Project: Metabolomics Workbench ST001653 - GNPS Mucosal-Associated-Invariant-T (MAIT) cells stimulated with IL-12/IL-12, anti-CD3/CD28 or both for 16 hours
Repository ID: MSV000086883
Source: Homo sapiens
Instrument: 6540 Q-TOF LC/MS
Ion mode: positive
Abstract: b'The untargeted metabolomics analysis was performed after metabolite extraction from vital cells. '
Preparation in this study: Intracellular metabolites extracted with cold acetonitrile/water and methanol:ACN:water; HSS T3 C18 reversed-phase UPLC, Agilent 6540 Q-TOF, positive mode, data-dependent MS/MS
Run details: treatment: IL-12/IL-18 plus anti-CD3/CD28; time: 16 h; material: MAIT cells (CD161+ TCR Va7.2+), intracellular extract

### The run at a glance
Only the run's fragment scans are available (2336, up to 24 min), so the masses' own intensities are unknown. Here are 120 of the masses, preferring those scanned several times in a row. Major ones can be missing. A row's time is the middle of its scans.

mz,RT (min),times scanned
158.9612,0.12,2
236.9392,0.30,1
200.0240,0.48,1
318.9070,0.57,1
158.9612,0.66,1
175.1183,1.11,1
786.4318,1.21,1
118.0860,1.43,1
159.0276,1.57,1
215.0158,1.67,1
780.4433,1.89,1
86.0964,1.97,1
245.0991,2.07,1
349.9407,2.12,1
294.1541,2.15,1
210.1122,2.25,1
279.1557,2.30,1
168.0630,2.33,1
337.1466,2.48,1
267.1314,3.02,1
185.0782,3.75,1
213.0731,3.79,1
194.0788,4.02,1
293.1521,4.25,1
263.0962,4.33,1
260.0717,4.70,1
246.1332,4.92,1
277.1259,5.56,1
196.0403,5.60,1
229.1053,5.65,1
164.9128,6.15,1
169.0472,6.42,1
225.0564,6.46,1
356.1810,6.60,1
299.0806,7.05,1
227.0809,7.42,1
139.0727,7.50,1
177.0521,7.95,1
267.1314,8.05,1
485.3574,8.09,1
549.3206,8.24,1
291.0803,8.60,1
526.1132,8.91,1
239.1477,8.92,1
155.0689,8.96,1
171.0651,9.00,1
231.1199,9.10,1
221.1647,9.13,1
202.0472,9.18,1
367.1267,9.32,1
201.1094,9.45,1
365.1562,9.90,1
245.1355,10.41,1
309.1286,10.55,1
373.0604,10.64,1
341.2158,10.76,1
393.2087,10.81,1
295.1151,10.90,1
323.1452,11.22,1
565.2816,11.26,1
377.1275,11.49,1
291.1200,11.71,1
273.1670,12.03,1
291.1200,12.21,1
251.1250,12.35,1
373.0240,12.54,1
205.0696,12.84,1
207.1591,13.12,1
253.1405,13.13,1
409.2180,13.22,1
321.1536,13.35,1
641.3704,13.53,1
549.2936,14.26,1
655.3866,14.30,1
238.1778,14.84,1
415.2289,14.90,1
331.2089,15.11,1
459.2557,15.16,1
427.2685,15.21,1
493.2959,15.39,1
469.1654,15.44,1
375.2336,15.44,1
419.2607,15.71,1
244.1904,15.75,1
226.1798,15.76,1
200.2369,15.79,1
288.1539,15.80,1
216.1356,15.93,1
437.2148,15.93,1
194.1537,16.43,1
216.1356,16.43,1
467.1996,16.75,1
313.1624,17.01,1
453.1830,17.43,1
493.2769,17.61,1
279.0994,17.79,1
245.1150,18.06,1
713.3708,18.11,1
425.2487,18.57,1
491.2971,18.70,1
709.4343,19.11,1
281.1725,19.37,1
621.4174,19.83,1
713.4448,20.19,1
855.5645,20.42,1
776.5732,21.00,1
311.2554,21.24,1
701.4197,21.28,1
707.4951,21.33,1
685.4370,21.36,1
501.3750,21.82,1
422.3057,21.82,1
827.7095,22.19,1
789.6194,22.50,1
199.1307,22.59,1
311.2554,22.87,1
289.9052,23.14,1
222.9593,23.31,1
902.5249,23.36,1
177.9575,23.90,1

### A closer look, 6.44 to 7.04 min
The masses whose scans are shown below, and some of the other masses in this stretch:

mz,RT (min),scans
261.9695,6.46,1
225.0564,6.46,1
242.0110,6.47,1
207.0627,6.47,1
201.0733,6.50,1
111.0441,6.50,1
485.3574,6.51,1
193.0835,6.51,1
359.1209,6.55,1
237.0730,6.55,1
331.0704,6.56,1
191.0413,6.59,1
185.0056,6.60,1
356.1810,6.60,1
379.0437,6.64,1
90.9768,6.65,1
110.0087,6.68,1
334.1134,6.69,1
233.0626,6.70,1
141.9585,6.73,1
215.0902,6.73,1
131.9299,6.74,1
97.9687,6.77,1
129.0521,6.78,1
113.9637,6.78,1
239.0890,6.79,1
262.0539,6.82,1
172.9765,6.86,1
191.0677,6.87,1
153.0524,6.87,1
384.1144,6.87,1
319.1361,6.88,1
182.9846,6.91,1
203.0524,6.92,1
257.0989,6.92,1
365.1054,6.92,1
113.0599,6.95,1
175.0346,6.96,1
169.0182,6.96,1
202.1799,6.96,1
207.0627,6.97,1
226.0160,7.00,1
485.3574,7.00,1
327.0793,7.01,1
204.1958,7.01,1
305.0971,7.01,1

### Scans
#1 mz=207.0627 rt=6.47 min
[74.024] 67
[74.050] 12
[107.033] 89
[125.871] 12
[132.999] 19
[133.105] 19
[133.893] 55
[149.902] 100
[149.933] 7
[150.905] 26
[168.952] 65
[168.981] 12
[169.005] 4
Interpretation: By mass alone: 107.033 C3H7O4+, 74.024 C2H4NO2+.

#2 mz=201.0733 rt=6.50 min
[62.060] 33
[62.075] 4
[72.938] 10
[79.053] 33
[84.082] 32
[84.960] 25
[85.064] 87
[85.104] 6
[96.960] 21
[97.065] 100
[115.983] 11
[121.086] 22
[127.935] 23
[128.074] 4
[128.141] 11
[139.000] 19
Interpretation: By mass alone: 121.086 C5H13O3+, 62.060 C2H8NO+.

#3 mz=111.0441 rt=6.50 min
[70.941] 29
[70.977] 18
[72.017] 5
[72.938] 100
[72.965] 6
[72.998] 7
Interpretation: Ion C6H7O2+, likely [M+H]+ of C6H6O2; structure open. Much of the strong signal is not assigned to this ion.

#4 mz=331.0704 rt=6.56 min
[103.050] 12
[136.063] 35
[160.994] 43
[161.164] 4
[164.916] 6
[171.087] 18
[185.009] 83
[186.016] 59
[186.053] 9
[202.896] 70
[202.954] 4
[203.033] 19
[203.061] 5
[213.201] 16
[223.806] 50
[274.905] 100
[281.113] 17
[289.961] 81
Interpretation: By mass alone: 171.087 C6H11N4O2+, 103.050 C3H7N2O2+.

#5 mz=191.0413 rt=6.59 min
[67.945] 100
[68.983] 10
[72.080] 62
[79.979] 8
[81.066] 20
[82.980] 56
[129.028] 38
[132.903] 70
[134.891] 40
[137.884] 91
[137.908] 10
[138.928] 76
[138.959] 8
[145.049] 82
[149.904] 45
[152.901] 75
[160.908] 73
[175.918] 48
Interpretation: Likely inorganic or metal-containing ion.

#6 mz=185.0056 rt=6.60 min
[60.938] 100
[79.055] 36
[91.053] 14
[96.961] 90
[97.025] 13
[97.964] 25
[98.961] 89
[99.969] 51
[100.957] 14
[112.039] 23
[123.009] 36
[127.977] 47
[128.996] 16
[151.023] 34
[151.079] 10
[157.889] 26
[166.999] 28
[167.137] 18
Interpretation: No confident match or formula.

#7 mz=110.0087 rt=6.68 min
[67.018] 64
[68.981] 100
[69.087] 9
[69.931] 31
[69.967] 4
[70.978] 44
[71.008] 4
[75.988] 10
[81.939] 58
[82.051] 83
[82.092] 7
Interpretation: Likely inorganic or metal-containing ion. A better scan would help confirm this.

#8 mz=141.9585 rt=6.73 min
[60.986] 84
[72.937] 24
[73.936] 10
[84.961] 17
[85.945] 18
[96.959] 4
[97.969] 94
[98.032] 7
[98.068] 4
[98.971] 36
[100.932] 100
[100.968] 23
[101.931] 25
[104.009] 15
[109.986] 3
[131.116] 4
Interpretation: Likely inorganic or metal-containing ion.

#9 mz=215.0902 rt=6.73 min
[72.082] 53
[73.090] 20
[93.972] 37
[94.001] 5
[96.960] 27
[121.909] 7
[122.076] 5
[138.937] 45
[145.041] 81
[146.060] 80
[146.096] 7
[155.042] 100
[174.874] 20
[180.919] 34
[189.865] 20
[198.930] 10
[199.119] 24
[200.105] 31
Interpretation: Best ion formula, uncertain: C14H15S+. A better scan would help confirm this. Much of the strong signal is not assigned to this ion.

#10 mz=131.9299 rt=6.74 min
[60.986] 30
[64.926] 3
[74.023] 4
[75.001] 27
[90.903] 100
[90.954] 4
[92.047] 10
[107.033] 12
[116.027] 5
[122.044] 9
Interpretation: Likely inorganic or metal-containing ion.

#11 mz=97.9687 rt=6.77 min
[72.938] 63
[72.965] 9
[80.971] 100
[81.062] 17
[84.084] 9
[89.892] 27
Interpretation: Likely inorganic or metal-containing ion.

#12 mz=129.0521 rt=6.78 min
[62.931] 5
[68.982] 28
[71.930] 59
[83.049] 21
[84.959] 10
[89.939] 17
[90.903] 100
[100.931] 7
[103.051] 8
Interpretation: Likely inorganic or metal-containing ion. A better scan would help confirm this.

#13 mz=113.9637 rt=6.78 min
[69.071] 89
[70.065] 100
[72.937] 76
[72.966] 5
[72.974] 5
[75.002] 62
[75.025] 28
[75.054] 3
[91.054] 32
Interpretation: Likely inorganic or metal-containing ion. A better scan would help confirm this.

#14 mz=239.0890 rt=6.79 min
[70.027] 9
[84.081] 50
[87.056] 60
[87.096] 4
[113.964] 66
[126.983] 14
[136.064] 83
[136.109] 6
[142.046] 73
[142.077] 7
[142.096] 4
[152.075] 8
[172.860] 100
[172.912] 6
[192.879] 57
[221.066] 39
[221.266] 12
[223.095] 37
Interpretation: By mass alone: 87.056 C3H7N2O+, 84.081 C5H10N+. Commonly read as 84.081 (lysine or pipecolate immonium), though other structures fit.

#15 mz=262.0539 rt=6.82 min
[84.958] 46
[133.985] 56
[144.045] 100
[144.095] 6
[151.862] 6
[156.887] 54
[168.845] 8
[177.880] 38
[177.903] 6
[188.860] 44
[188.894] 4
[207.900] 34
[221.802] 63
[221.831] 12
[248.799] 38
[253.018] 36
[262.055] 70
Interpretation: Likely inorganic or metal-containing ion.

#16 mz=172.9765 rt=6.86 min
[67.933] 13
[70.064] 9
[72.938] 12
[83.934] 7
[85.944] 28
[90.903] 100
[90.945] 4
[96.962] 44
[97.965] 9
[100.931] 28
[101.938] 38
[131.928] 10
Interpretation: Likely inorganic or metal-containing ion.

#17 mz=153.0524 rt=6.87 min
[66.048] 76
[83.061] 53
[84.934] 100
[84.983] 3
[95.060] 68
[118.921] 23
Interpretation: By mass alone: 95.060 C5H7N2+, 83.061 C4H7N2+.

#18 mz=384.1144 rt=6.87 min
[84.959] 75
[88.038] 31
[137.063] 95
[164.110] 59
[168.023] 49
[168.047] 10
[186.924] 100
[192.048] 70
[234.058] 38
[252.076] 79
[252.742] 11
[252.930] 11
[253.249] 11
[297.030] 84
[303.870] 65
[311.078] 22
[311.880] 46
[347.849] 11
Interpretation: Best ion formula, uncertain: C14H18N5O8+. Much of the strong signal is not assigned to this ion.

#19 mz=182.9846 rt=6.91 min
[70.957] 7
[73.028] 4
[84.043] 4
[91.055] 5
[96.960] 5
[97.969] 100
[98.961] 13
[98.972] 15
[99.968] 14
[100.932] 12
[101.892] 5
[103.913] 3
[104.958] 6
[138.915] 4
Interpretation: Likely inorganic or metal-containing ion.

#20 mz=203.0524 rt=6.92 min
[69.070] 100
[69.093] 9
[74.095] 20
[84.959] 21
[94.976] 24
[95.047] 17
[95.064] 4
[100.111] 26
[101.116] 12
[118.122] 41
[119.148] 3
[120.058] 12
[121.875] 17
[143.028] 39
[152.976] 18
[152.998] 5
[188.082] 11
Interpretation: Unknown.

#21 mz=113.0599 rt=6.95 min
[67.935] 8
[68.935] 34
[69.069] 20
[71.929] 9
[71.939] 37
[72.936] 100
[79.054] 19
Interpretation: Best ion formula, uncertain: C6H9O2+. Much of the strong signal is not assigned to this ion.

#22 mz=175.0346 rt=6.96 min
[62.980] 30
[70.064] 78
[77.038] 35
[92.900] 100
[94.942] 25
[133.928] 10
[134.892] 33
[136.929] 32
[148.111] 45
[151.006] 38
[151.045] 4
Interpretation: By mass alone: 77.038 C6H5+.

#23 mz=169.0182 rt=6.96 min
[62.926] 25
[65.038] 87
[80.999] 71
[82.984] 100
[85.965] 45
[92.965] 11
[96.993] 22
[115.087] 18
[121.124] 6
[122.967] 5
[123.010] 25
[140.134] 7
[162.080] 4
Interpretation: By mass alone: 65.038 C5H5+.

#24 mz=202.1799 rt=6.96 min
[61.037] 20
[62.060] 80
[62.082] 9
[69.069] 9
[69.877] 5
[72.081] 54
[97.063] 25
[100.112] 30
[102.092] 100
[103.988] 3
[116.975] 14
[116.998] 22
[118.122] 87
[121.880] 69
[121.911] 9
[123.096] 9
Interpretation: Ion C11H24NO2+, likely [M+H]+ of C11H23NO2; structure open.
Annotated peaks:
  118.122: C6H16NO+ loss of C5H8O
  102.092: C5H12NO+
  100.112: C6H14N+
  72.081: C4H10N+
  62.060: C2H8NO+
Possible structures for C11H23NO2 [M+H]+ (probability):
  4-Hydroxy-1-(2-hydroxyethyl)-2,2,6,6-tetramethylpiperidine, CC1(C)CC(O)CC(C)(C)N1CCO (0.18)
  N-(2-hydroxyethyl)nonanamide, CCCCCCCCC(=O)NCCO (0.06)
  1-(methoxymethyl)-2,2,6,6-tetramethylpiperidin-4-ol, COCN1C(C)(C)CC(O)CC1(C)C (0.06)
  none of these (0.70)

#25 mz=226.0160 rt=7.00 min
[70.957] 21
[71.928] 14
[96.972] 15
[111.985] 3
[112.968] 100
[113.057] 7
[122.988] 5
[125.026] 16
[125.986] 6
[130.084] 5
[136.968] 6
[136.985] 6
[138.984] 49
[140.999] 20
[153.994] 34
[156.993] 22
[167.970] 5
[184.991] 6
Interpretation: Likely inorganic or metal-containing ion.

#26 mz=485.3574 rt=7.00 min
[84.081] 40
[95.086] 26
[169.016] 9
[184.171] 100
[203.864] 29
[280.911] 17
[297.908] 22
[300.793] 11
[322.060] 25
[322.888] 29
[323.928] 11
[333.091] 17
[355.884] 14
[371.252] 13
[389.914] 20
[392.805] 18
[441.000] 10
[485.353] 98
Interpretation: By mass alone: 95.086 C7H11+, 84.081 C5H10N+. Commonly read as 84.081 (lysine or pipecolate immonium), though other structures fit.

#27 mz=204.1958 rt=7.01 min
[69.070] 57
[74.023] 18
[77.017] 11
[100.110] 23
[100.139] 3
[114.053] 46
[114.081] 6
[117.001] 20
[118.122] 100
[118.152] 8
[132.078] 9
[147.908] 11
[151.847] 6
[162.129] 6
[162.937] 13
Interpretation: Ion C11H26NO2+, likely [M+H]+ of C11H25NO2; structure open.
Annotated peaks:
  118.122: C6H16NO+ loss of C5H10O
  69.070: C5H9+

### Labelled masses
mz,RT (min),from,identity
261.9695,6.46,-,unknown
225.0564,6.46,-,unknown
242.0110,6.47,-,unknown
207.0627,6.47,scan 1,unknown
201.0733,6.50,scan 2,unknown
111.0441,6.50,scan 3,probably C6H6O2 [M+H]+ (the spectrum may be mixed)
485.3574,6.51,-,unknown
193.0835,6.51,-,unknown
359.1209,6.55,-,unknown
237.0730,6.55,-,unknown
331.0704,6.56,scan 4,unknown
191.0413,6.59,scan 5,probably an inorganic or metal-containing ion
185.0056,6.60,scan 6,unknown
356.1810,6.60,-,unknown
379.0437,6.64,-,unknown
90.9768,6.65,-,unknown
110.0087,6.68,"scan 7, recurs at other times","probably an inorganic or metal-containing ion (perhaps background, or a peak's tail)"
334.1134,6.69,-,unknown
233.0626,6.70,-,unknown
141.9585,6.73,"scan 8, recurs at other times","probably an inorganic or metal-containing ion (perhaps background, or a peak's tail)"
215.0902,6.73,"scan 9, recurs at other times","tentatively C14H15S+ (the spectrum may be mixed) (perhaps background, or a peak's tail)"
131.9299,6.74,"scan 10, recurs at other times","probably an inorganic or metal-containing ion (perhaps background, or a peak's tail)"
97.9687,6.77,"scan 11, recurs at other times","probably an inorganic or metal-containing ion (perhaps background, or a peak's tail)"
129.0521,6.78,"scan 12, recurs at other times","probably an inorganic or metal-containing ion (perhaps background, or a peak's tail)"
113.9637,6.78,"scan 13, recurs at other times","probably an inorganic or metal-containing ion (perhaps background, or a peak's tail)"
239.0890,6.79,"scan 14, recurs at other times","unknown (perhaps background, or a peak's tail)"
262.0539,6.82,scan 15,probably an inorganic or metal-containing ion
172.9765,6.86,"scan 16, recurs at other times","probably an inorganic or metal-containing ion (perhaps background, or a peak's tail)"
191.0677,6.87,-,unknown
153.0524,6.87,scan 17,unknown
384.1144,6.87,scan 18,tentatively C14H18N5O8+ (the spectrum may be mixed)
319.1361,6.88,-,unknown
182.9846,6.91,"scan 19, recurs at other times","probably an inorganic or metal-containing ion (perhaps background, or a peak's tail)"
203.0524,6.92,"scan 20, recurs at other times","unknown (perhaps background, or a peak's tail)"
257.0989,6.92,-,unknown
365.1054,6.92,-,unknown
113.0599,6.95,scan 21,tentatively C6H9O2+ (the spectrum may be mixed)
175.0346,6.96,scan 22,unknown
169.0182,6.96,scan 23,unknown
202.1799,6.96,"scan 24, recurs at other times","probably C11H23NO2 [M+H]+ (perhaps background, or a peak's tail)"
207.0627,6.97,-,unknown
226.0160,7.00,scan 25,probably an inorganic or metal-containing ion
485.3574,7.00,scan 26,unknown
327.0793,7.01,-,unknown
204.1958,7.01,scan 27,probably C11H25NO2 [M+H]+
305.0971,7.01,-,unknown